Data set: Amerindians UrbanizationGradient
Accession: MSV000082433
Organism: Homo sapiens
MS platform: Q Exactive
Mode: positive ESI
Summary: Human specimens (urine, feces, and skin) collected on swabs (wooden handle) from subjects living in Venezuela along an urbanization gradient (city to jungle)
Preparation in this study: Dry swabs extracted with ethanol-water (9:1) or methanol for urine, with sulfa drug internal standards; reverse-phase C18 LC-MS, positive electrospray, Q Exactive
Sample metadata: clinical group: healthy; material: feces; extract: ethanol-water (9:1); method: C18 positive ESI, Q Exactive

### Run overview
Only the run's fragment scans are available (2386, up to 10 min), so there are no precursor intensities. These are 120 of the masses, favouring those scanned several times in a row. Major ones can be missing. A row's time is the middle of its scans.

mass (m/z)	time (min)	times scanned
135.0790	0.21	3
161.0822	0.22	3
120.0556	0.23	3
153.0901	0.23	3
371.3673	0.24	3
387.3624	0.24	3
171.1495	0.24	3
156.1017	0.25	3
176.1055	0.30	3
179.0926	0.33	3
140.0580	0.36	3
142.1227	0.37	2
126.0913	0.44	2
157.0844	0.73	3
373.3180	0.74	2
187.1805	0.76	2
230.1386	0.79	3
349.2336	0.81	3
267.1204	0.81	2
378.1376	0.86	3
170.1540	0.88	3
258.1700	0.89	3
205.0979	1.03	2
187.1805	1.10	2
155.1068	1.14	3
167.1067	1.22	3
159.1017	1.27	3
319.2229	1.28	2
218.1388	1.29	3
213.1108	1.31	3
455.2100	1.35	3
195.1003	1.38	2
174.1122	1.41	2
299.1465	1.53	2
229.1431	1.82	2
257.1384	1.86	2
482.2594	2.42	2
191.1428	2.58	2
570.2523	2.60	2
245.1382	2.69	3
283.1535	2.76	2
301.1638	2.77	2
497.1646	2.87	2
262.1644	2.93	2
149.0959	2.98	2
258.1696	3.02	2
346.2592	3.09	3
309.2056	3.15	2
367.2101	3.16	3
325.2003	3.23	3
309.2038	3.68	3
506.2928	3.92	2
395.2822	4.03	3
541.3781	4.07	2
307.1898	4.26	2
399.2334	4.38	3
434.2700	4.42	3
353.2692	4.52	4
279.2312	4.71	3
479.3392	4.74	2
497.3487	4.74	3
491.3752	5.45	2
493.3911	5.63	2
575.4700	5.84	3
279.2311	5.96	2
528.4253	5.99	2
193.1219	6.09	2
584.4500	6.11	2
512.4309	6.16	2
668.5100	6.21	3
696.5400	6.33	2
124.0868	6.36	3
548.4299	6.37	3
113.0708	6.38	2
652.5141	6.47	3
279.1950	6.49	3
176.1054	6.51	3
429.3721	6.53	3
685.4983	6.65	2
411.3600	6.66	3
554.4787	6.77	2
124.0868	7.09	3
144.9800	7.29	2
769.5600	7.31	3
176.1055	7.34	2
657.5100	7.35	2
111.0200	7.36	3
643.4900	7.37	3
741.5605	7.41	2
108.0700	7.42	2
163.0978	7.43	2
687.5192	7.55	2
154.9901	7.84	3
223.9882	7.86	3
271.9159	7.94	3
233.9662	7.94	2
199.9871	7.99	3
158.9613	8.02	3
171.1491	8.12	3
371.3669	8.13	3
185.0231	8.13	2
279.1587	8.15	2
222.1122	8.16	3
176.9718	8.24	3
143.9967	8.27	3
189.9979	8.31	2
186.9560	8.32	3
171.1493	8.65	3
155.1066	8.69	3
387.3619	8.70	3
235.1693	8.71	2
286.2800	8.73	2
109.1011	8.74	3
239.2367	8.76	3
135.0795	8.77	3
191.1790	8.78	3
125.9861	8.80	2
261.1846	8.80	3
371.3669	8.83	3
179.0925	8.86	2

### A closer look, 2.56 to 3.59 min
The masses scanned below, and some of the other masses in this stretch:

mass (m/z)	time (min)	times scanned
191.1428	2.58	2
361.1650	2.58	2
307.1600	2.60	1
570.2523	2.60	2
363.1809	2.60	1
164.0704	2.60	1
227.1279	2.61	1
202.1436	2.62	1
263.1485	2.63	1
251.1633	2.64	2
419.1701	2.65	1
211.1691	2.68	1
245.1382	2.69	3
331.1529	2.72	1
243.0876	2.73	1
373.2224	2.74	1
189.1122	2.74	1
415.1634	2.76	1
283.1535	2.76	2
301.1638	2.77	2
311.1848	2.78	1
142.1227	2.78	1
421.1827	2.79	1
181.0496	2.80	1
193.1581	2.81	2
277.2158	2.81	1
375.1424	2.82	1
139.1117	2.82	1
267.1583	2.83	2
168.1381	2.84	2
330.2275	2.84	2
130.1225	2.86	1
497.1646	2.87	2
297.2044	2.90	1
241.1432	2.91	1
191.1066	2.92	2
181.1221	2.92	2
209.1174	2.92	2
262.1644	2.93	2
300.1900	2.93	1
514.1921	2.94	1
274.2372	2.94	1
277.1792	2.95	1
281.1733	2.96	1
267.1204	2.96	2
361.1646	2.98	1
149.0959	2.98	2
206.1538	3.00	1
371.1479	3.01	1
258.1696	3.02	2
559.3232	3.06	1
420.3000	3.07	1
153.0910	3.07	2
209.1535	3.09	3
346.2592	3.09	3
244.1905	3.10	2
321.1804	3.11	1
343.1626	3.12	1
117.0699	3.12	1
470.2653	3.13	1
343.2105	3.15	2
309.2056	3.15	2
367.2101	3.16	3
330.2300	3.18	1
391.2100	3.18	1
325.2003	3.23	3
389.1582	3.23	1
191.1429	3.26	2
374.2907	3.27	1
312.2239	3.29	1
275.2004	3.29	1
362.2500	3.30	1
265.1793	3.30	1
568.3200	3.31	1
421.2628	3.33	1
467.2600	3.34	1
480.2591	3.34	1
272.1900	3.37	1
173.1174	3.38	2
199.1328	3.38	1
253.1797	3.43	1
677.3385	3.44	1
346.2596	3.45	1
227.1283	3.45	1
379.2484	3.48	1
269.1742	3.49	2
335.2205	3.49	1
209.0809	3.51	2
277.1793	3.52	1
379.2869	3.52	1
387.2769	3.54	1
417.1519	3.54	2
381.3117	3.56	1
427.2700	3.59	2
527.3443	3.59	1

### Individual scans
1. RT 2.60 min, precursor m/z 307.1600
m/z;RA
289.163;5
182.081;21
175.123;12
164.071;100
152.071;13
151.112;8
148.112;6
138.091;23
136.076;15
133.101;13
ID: Small ions: 148.112 C10H14N+. No confident formula. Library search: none.

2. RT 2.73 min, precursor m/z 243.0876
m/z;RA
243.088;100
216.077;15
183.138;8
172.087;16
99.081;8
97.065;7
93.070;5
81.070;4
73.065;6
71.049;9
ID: Tentatively lumichrome, Cc1cc2nc3[nH]c(=O)[nH]c(=O)c3nc2cc1C (C12H10N4O2, [M+H]+).

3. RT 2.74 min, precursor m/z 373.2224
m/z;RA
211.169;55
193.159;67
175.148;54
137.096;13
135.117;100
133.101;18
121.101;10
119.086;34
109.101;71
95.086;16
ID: Likely formula C19H32O7 ([M+H]+, ion C19H33O7+). Confidence 0.98. Likely class: Fatty Acyls.
Annotated peaks: 211.169: C13H23O2+; 193.159: C13H21O+; 175.148: C13H19+; 137.096: C9H13O+; 119.086: C9H11+; 109.101: C8H13+; 95.086: C7H11+
Possible structures for C19H32O7 [M+H]+ (probability): CC1=CC(=O)CC(C)(C)C1CCC(C)OC1OC(CO)C(O)C(O)C1O (0.12); none of these (0.88)

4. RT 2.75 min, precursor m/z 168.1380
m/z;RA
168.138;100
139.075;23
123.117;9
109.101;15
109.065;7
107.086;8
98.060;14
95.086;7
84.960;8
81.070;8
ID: Likely formula C10H17NO ([M+H]+, ion C10H18NO+). Confidence 0.72.
Annotated peaks: 168.138: precursor; 123.117: C9H15+ (CH3NO lost); 109.101: C8H13+ (C2H5NO lost); 109.065: C7H9O+ (C3H9N lost); 107.086: C8H11+ (C2H7NO lost); 98.060: C5H8NO+ (C5H10 lost); 95.086: C7H11+ (C3H7NO lost); 81.070: C6H9+ (C4H9NO lost)
Possible structures for C10H17NO [M+H]+ (probability): 1,8,8-trimethyl-3-azabicyclo[3.2.1]octan-2-one, CC12CCC(CNC1=O)C2(C)C (0.10); 5-methyl-5-(4-methylpent-3-enyl)-4H-1,2-oxazole, CC(C)=CCCC1(C)CC=NO1 (0.09); none of these (0.81)

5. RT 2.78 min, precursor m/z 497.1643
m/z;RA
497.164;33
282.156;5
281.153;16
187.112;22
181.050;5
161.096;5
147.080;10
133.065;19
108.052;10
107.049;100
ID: Likely formula C21H30O12 ([M+Na]+, ion C21H30NaO12+). This scan alone may not settle the call. Confidence 0.85.
Annotated peaks: 497.164: precursor; 281.153: C19H21O2+; 187.112: C13H15O+; 181.050: C9H9O4+; 161.096: C11H13O+; 147.080: C10H11O+; 133.065: C9H9O+; 107.049: C7H7O+

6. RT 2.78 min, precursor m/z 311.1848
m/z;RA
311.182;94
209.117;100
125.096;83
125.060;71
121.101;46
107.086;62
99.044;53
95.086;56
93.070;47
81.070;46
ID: Small ions: 107.086 C8H11+, 95.086 C7H11+, 93.070 C7H9+, 81.070 C6H9+. No confident formula. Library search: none.

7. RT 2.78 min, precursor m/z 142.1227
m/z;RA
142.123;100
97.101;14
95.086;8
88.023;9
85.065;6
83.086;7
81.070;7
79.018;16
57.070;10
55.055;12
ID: Best ion formula, uncertain: C8H16NO+. Confidence 0.63.
Annotated peaks: 142.123: precursor; 97.101: C7H13+ (CH3NO lost); 95.086: C7H11+ (CH5NO lost); 85.065: C5H9O+ (C3H7N lost); 83.086: C6H11+ (C2H5NO lost); 81.070: C6H9+ (C2H7NO lost); 57.070: C4H9+ (C4H7NO lost); 55.055: C4H7+ (C4H9NO lost)

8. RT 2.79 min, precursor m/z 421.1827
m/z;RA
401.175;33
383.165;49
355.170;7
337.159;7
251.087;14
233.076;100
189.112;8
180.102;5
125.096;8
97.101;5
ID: Precursor loses HF to 401.175. Small ions: 97.101 C7H13+. No confident formula. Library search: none.

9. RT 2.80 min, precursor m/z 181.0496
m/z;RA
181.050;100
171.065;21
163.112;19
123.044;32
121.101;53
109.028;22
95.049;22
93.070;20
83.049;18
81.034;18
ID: Composition C9H9O4+; not identified further. This scan alone may not settle the call. Confidence 0.96.
Annotated peaks: 181.050: precursor; 123.044: C7H7O2+ (C2H2O2 lost); 109.028: C6H5O2+ (C3H4O2 lost); 95.049: C6H7O+ (C3H2O3 lost); 93.070: C7H9+ (C2O4 lost); 83.049: C5H7O+ (C4H2O3 lost); 81.034: C5H5O+

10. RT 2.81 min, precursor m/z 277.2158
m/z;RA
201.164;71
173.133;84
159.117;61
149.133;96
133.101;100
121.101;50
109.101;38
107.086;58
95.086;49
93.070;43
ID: Small ions: 173.133 C13H17+, 159.117 C12H15+, 149.133 C11H17+, 109.101 C8H13+, 107.086 C8H11+, 95.086 C7H11+, 93.070 C7H9+. No confident formula. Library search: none.

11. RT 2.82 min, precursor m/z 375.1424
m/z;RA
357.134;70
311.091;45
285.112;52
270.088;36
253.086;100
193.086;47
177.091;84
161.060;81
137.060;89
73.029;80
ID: Tentatively COc1cc(C2Oc3c(OC)cc(C(=O)CCO)cc3C2CO)ccc1O or a related isomer (C20H22O7, [M+H]+). Confidence 0.51.
Annotated peaks: 357.134: C20H21O6+ (H2O lost); 311.091: C18H15O5+; 285.112: C17H17O4+ (C3H6O3 lost); 270.088: C16H14O4+•; 253.086: C16H13O3+; 193.086: C11H13O3+; 177.091: C11H13O2+; 161.060: C10H9O2+; 137.060: C8H9O2+; 73.029: C3H5O2+
Possible structures for C20H22O7 [M+H]+ (probability): COc1cc(C2Oc3c(OC)cc(C(=O)CCO)cc3C2CO)ccc1O (0.36); none of these (0.64)

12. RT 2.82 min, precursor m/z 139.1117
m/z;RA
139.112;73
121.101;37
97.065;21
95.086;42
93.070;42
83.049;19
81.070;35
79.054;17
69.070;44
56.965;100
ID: Composition C9H15O+; not identified further. Confidence 1.00.
Annotated peaks: 139.112: precursor; 97.065: C6H9O+ (C3H6 lost); 95.086: C7H11+ (C2H4O lost); 93.070: C7H9+ (C2H6O lost); 83.049: C5H7O+ (C4H8 lost); 81.070: C6H9+ (C3H6O lost); 79.054: C6H7+ (C3H8O lost); 69.070: C5H9+ (C4H6O lost)

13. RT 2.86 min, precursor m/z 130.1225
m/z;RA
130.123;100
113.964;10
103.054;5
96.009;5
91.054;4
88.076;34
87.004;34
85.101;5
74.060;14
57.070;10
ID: Likely formula C7H15NO ([M+H]+, ion C7H16NO+). Confidence 0.93.
Annotated peaks: 130.123: precursor; 88.076: C4H10NO+ (C3H6 lost); 85.101: C6H13+ (CH3NO lost); 74.060: C3H8NO+ (C4H8 lost); 57.070: C4H9+ (C3H7NO lost)
Possible structures for C7H15NO [M+H]+ (probability): Heptanamide, CCCCCCC(N)=O (0.45); none of these (0.55)

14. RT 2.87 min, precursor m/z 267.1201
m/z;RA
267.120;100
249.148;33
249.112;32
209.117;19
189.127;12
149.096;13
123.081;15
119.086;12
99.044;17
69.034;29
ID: Likely formula C12H20O5 ([M+Na]+, ion C12H20NaO5+). This scan alone may not settle the call. Confidence 0.76.
Annotated peaks: 267.120: precursor; 209.117: C12H17O3+; 149.096: C10H13O+; 119.086: C9H11+; 99.044: C5H7O2+; 69.034: C4H5O+

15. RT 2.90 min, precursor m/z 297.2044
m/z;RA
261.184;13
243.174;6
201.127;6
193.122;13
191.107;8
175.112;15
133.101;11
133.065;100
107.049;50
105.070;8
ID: Best ion formula, uncertain: C17H29O4+. Confidence 0.75.
Annotated peaks: 261.184: C17H25O2+ (2 H2O lost); 243.174: C17H23O+ (3 H2O lost); 201.127: C14H17O+; 193.122: C12H17O2+; 133.065: C9H9O+; 107.049: C7H7O+; 105.070: C8H9+

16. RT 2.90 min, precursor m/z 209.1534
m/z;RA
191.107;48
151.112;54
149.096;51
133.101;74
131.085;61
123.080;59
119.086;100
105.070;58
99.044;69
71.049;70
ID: Likely formula C13H20O2 ([M+H]+, ion C13H21O2+). Confidence 0.82.
Annotated peaks: 151.112: C10H15O+ (C3H6O lost); 149.096: C10H13O+ (C3H8O lost); 131.085: C10H11+; 119.086: C9H11+ (C4H10O2 lost); 105.070: C8H9+; 99.044: C5H7O2+; 71.049: C4H7O+
Possible structures for C13H20O2 [M+H]+ (probability): CC(=O)C=CC12OC1(C)CCCC2(C)C (0.04); CC(=O)C=CC1C(C)=CC(O)CC1(C)C (0.04); CC(=O)C=CC1C(C)=CCC(O)C1(C)C (0.03); none of these (0.89)

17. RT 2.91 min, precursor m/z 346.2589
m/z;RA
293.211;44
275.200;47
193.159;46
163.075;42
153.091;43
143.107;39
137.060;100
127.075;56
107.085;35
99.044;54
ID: Likely formula C18H32O5 ([M+NH4]+, ion C18H36NO5+). Confidence 0.88.
Annotated peaks: 293.211: C18H29O3+ (2 H2O + NH3 lost); 275.200: C18H27O2+; 163.075: C10H11O2+; 153.091: C9H13O2+; 143.107: C8H15O2+; 137.060: C8H9O2+; 127.075: C7H11O2+; 107.085: C8H11+; 99.044: C5H7O2+

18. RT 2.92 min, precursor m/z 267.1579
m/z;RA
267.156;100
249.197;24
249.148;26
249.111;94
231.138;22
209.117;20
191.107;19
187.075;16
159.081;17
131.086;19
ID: Precursor loses H2O to 249.148, 2 H2O to 231.138. Small ions: 131.086 C10H11+. No confident formula. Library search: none.

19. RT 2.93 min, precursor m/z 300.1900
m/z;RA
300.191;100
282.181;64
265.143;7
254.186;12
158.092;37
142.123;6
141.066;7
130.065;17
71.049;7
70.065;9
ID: Likely formula C14H25N3O4 ([M+H]+, ion C14H26N3O4+). Confidence 0.73.
Annotated peaks: 300.191: precursor; 282.181: C14H24N3O3+ (H2O lost); 254.186: C13H24N3O2+ (CH2O2 lost); 158.092: C6H12N3O2+; 142.123: C8H16NO+; 141.066: C6H9N2O2+; 130.065: C9H8N+; 71.049: C4H7O+; 70.065: C4H8N+

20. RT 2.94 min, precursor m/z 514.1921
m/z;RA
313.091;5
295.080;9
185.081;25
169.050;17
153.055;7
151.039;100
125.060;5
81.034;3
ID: Tentatively COc1cc(C(=O)OCC2OC(Oc3cc(OC)c(OC)c(OC)c3)C(O)C(O)C2O)ccc1O or a related isomer (C23H28O12, [M+NH4]+). Confidence 0.53.
Annotated peaks: 313.091: C14H17O8+; 295.080: C14H15O7+; 185.081: C9H13O4+; 169.050: C8H9O4+; 153.055: C8H9O3+; 151.039: C8H7O3+; 125.060: C7H9O2+
Possible structures for C23H28O12 [M+NH4]+ (probability): COc1cc(C(=O)OCC2OC(Oc3cc(OC)c(OC)c(OC)c3)C(O)C(O)C2O)ccc1O (0.30); none of these (0.70)

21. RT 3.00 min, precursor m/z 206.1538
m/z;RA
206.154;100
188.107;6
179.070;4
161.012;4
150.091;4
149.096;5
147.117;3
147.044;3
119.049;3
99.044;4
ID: Likely formula C13H19NO ([M+H]+, ion C13H20NO+). Confidence 0.82.
Annotated peaks: 206.154: precursor; 150.091: C9H12NO+ (C4H8 lost); 149.096: C10H13O+ (C3H7N lost); 119.049: C8H7O+ (C5H13N lost)

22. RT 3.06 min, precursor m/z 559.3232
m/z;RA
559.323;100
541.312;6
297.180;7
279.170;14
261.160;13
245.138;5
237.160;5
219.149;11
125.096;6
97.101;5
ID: Precursor loses H2O to 541.312. Small ions: 97.101 C7H13+. Formula candidates: C27H47N2O10+, score 0.43. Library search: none.

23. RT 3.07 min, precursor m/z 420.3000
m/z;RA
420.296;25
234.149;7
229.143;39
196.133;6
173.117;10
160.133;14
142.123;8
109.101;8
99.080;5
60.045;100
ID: Small ions: 109.101 C8H13+, 60.045 C2H6NO+. No confident formula. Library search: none.

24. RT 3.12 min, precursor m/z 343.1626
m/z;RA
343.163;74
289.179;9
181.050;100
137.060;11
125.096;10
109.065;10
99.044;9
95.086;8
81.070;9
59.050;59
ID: Likely formula C17H24N2O4 ([M+Na]+, ion C17H24N2NaO4+). Another ion of the same compound would help confirm this. Confidence 0.85.
Annotated peaks: 343.163: precursor; 181.050: C9H9O4+; 137.060: C8H9O2+; 109.065: C7H9O+; 99.044: C5H7O2+; 95.086: C7H11+; 81.070: C6H9+; 59.050: C3H7O+

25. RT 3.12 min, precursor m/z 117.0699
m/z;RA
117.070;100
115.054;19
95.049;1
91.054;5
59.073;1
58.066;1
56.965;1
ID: Composition C9H9+; not identified further.

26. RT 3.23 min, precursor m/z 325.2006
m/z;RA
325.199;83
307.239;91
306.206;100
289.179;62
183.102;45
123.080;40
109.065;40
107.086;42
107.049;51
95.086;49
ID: Composition C18H29O5+; not identified further. This scan alone may not settle the call. Confidence 0.91.
Annotated peaks: 325.199: precursor; 289.179: C18H25O3+ (2 H2O lost); 183.102: C10H15O3+; 109.065: C7H9O+; 107.086: C8H11+; 107.049: C7H7O+; 95.086: C7H11+

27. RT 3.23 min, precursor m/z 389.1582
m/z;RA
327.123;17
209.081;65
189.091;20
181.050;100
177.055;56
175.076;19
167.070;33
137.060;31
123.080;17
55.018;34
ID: Tentatively Medioresil, COc1cc(C2OCC3C(c4cc(OC)c(O)c(OC)c4)OCC23)ccc1O or a related isomer (C21H24O7, [M+H]+). Confidence 0.69.
Annotated peaks: 327.123: C19H19O5+ (C2H6O2 lost); 209.081: C11H13O4+; 189.091: C12H13O2+; 181.050: C9H9O4+; 177.055: C10H9O3+; 175.076: C11H11O2+; 167.070: C9H11O3+; 137.060: C8H9O2+; 55.018: C3H3O+
Possible structures for C21H24O7 [M+H]+ (probability): Medioresil, COc1cc(C2OCC3C(c4cc(OC)c(O)c(OC)c4)OCC23)ccc1O (0.30); none of these (0.70)

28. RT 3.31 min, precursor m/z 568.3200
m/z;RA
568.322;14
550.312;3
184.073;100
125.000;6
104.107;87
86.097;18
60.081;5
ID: A weak lead: PC 18:1;O2, C26H50NO10P, [M+H]+. Confidence 0.84.
Annotated peaks: 568.322: precursor; 184.073: C5H15NO4P+; 125.000: C2H6O4P+; 104.107: C5H14NO+; 86.097: C5H12N+; 60.081: C3H10N+

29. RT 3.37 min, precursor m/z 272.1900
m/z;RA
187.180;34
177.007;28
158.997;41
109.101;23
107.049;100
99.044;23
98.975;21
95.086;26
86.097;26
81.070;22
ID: Small ions: 109.101 C8H13+, 95.086 C7H11+, 86.097 C5H12N+, 81.070 C6H9+. No confident formula. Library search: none.

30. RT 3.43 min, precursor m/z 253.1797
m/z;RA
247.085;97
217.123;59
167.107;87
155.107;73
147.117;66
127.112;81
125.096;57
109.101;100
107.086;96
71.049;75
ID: Likely formula C15H24O3 ([M+H]+, ion C15H25O3+). Confidence 0.78.
Annotated peaks: 167.107: C10H15O2+ (C5H10O lost); 155.107: C9H15O2+ (C6H10O lost); 127.112: C8H15O+; 109.101: C8H13+; 107.086: C8H11+; 71.049: C4H7O+

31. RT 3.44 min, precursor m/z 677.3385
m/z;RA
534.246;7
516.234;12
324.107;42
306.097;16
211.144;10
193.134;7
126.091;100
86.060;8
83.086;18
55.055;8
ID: Small ions: 86.060 C4H8NO+, 83.086 C6H11+, 55.055 C4H7+. No confident formula. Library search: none.

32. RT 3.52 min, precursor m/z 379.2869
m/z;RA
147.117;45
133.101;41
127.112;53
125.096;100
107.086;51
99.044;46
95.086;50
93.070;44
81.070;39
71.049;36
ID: Formula candidates: C20H43O4S+, score 0.68. If right, neutral C20H42O4S, [M+H]+. If C20H43O4S+: fragment formulas: 127.112 C8H15O+, 107.086 C8H11+, 99.044 C5H7O2+, 95.086 C7H11+, 93.070 C7H9+, 81.070 C6H9+, 71.049 C4H7O+. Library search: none.

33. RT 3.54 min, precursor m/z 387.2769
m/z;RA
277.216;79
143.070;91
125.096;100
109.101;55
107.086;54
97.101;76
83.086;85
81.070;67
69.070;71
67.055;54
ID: Small ions: 109.101 C8H13+, 107.086 C8H11+, 97.101 C7H13+, 83.086 C6H11+, 81.070 C6H9+, 69.070 C5H9+, 67.055 C5H7+. Formula candidates: C20H40N2O3P+, score 0.29. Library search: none.

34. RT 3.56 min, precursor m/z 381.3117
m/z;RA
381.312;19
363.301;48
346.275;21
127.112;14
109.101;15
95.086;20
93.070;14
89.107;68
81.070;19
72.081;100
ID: Likely formula C22H40N2O3 ([M+H]+, ion C22H41N2O3+). Confidence 0.78.
Annotated peaks: 381.312: precursor; 363.301: C22H39N2O2+ (H2O lost); 346.275: C22H36NO2+ (H2O + NH3 lost); 127.112: C8H15O+; 109.101: C8H13+; 95.086: C7H11+; 93.070: C7H9+; 89.107: C4H13N2+; 81.070: C6H9+; 72.081: C4H10N+
Possible structures for C22H40N2O3 [M+H]+ (probability): CCCCCC(O)C=CC1CCC(=O)C1CCCCC(=O)NCCCCN (in silico) (0.11); none of these (0.89)

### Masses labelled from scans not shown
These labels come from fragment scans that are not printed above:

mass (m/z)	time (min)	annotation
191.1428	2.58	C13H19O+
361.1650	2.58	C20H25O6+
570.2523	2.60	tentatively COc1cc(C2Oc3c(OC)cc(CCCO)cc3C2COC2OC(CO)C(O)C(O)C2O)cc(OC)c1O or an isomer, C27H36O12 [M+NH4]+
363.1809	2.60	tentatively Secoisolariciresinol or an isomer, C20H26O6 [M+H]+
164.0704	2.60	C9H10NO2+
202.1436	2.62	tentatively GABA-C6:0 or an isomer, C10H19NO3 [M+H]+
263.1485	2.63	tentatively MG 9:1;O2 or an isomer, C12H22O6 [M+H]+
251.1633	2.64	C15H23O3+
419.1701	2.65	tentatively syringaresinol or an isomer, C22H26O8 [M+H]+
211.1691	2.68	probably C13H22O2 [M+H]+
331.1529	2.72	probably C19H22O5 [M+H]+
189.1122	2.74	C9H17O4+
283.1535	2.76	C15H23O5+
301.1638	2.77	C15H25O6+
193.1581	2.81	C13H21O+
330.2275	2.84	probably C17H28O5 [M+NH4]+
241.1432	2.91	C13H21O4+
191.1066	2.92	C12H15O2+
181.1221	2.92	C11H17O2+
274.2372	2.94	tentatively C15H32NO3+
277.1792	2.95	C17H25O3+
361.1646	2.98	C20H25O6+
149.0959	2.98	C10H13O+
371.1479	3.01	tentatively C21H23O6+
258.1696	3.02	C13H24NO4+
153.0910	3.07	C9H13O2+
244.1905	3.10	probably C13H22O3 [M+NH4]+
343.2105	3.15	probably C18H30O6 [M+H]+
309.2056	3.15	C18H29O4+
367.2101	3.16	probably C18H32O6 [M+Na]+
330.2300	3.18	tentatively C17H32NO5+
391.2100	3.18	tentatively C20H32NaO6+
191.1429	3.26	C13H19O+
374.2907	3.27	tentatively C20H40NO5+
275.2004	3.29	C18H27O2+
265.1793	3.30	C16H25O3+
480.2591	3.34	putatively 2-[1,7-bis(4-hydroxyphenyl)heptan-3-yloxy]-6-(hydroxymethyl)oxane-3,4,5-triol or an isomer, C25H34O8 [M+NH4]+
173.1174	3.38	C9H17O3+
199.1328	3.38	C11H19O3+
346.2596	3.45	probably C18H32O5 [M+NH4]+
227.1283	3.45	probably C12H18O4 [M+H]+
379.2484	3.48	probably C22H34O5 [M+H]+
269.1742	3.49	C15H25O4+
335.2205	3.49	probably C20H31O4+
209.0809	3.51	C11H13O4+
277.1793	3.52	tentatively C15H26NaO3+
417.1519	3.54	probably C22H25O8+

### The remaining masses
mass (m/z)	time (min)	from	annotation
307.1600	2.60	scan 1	unassigned
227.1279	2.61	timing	probably [M+H-2H2O]+ of the molecule that gives 263.1485 (tentatively MG 9:1;O2 or an isomer)
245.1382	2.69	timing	probably [M+H-H2O]+ of the molecule that gives 263.1485 (tentatively MG 9:1;O2 or an isomer)
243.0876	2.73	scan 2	tentatively lumichrome, C12H10N4O2 [M+H]+
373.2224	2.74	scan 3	probably C19H32O7 [M+H]+
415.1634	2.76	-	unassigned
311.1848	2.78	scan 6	unassigned
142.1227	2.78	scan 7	tentatively C8H16NO+
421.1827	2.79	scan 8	unassigned
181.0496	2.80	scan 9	probably C9H9O4+
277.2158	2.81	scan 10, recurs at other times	unassigned (perhaps background, or a peak's tail)
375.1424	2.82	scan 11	tentatively COc1cc(C2Oc3c(OC)cc(C(=O)CCO)cc3C2CO)ccc1O or an isomer, C20H22O7 [M+H]+
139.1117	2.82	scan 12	C9H15O+
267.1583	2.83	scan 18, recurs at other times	unassigned (perhaps background, or a peak's tail)
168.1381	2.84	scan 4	probably C10H17NO [M+H]+
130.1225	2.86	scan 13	probably C7H15NO [M+H]+
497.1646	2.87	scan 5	probably C21H30O12 [M+Na]+
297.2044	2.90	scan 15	tentatively C17H29O4+
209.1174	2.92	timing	probably [M+H-2H2O]+ of the molecule that gives 267.1204 (C12H20O5)
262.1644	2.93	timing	probably [M+NH4]+ of the molecule that gives 267.1204 (C12H20O5)
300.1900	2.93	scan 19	probably C14H25N3O4 [M+H]+
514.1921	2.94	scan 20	tentatively COc1cc(C(=O)OCC2OC(Oc3cc(OC)c(OC)c(OC)c3)C(O)C(O)C2O)ccc1O or an isomer, C23H28O12 [M+NH4]+
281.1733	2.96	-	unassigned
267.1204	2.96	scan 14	probably C12H20O5 [M+Na]+
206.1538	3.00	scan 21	probably C13H19NO [M+H]+
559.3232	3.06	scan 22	unassigned
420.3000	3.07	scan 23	unassigned
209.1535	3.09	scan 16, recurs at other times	probably C13H20O2 [M+H]+ (perhaps background, or a peak's tail)
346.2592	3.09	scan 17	probably C18H32O5 [M+NH4]+
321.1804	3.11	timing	probably [M+H]+ of the molecule that gives 343.1626 (C17H24N2O4)
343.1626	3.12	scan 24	probably C17H24N2O4 [M+Na]+
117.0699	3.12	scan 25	probably C9H9+
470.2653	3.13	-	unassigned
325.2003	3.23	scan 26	probably C18H29O5+
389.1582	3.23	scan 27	tentatively Medioresil or an isomer, C21H24O7 [M+H]+
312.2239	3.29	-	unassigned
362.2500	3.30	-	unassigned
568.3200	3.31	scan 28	tentatively PC 18:1;O2, C26H50NO10P [M+H]+
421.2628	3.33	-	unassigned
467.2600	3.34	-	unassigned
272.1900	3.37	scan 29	unassigned
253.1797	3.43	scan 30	probably C15H24O3 [M+H]+
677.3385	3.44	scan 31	unassigned
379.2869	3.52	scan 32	unassigned
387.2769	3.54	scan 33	unassigned
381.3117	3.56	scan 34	probably C22H40N2O3 [M+H]+
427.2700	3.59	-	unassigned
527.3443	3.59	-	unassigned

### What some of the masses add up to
- At 2.63 min, 3 masses probably come from one molecule, tentatively MG 9:1;O2 or an isomer (C12H22O6): 263.1485 [M+H]+, 245.1382 [M+H-H2O]+ and 227.1279 [M+H-2H2O]+.
- At 2.96 min, 3 masses probably come from one molecule, C12H20O5: 267.1204 [M+Na]+, 262.1644 [M+NH4]+ and 209.1174 [M+H-2H2O]+.
- At 3.12 min, 2 masses probably come from one molecule, C17H24N2O4: 343.1626 [M+Na]+ and 321.1804 [M+H]+.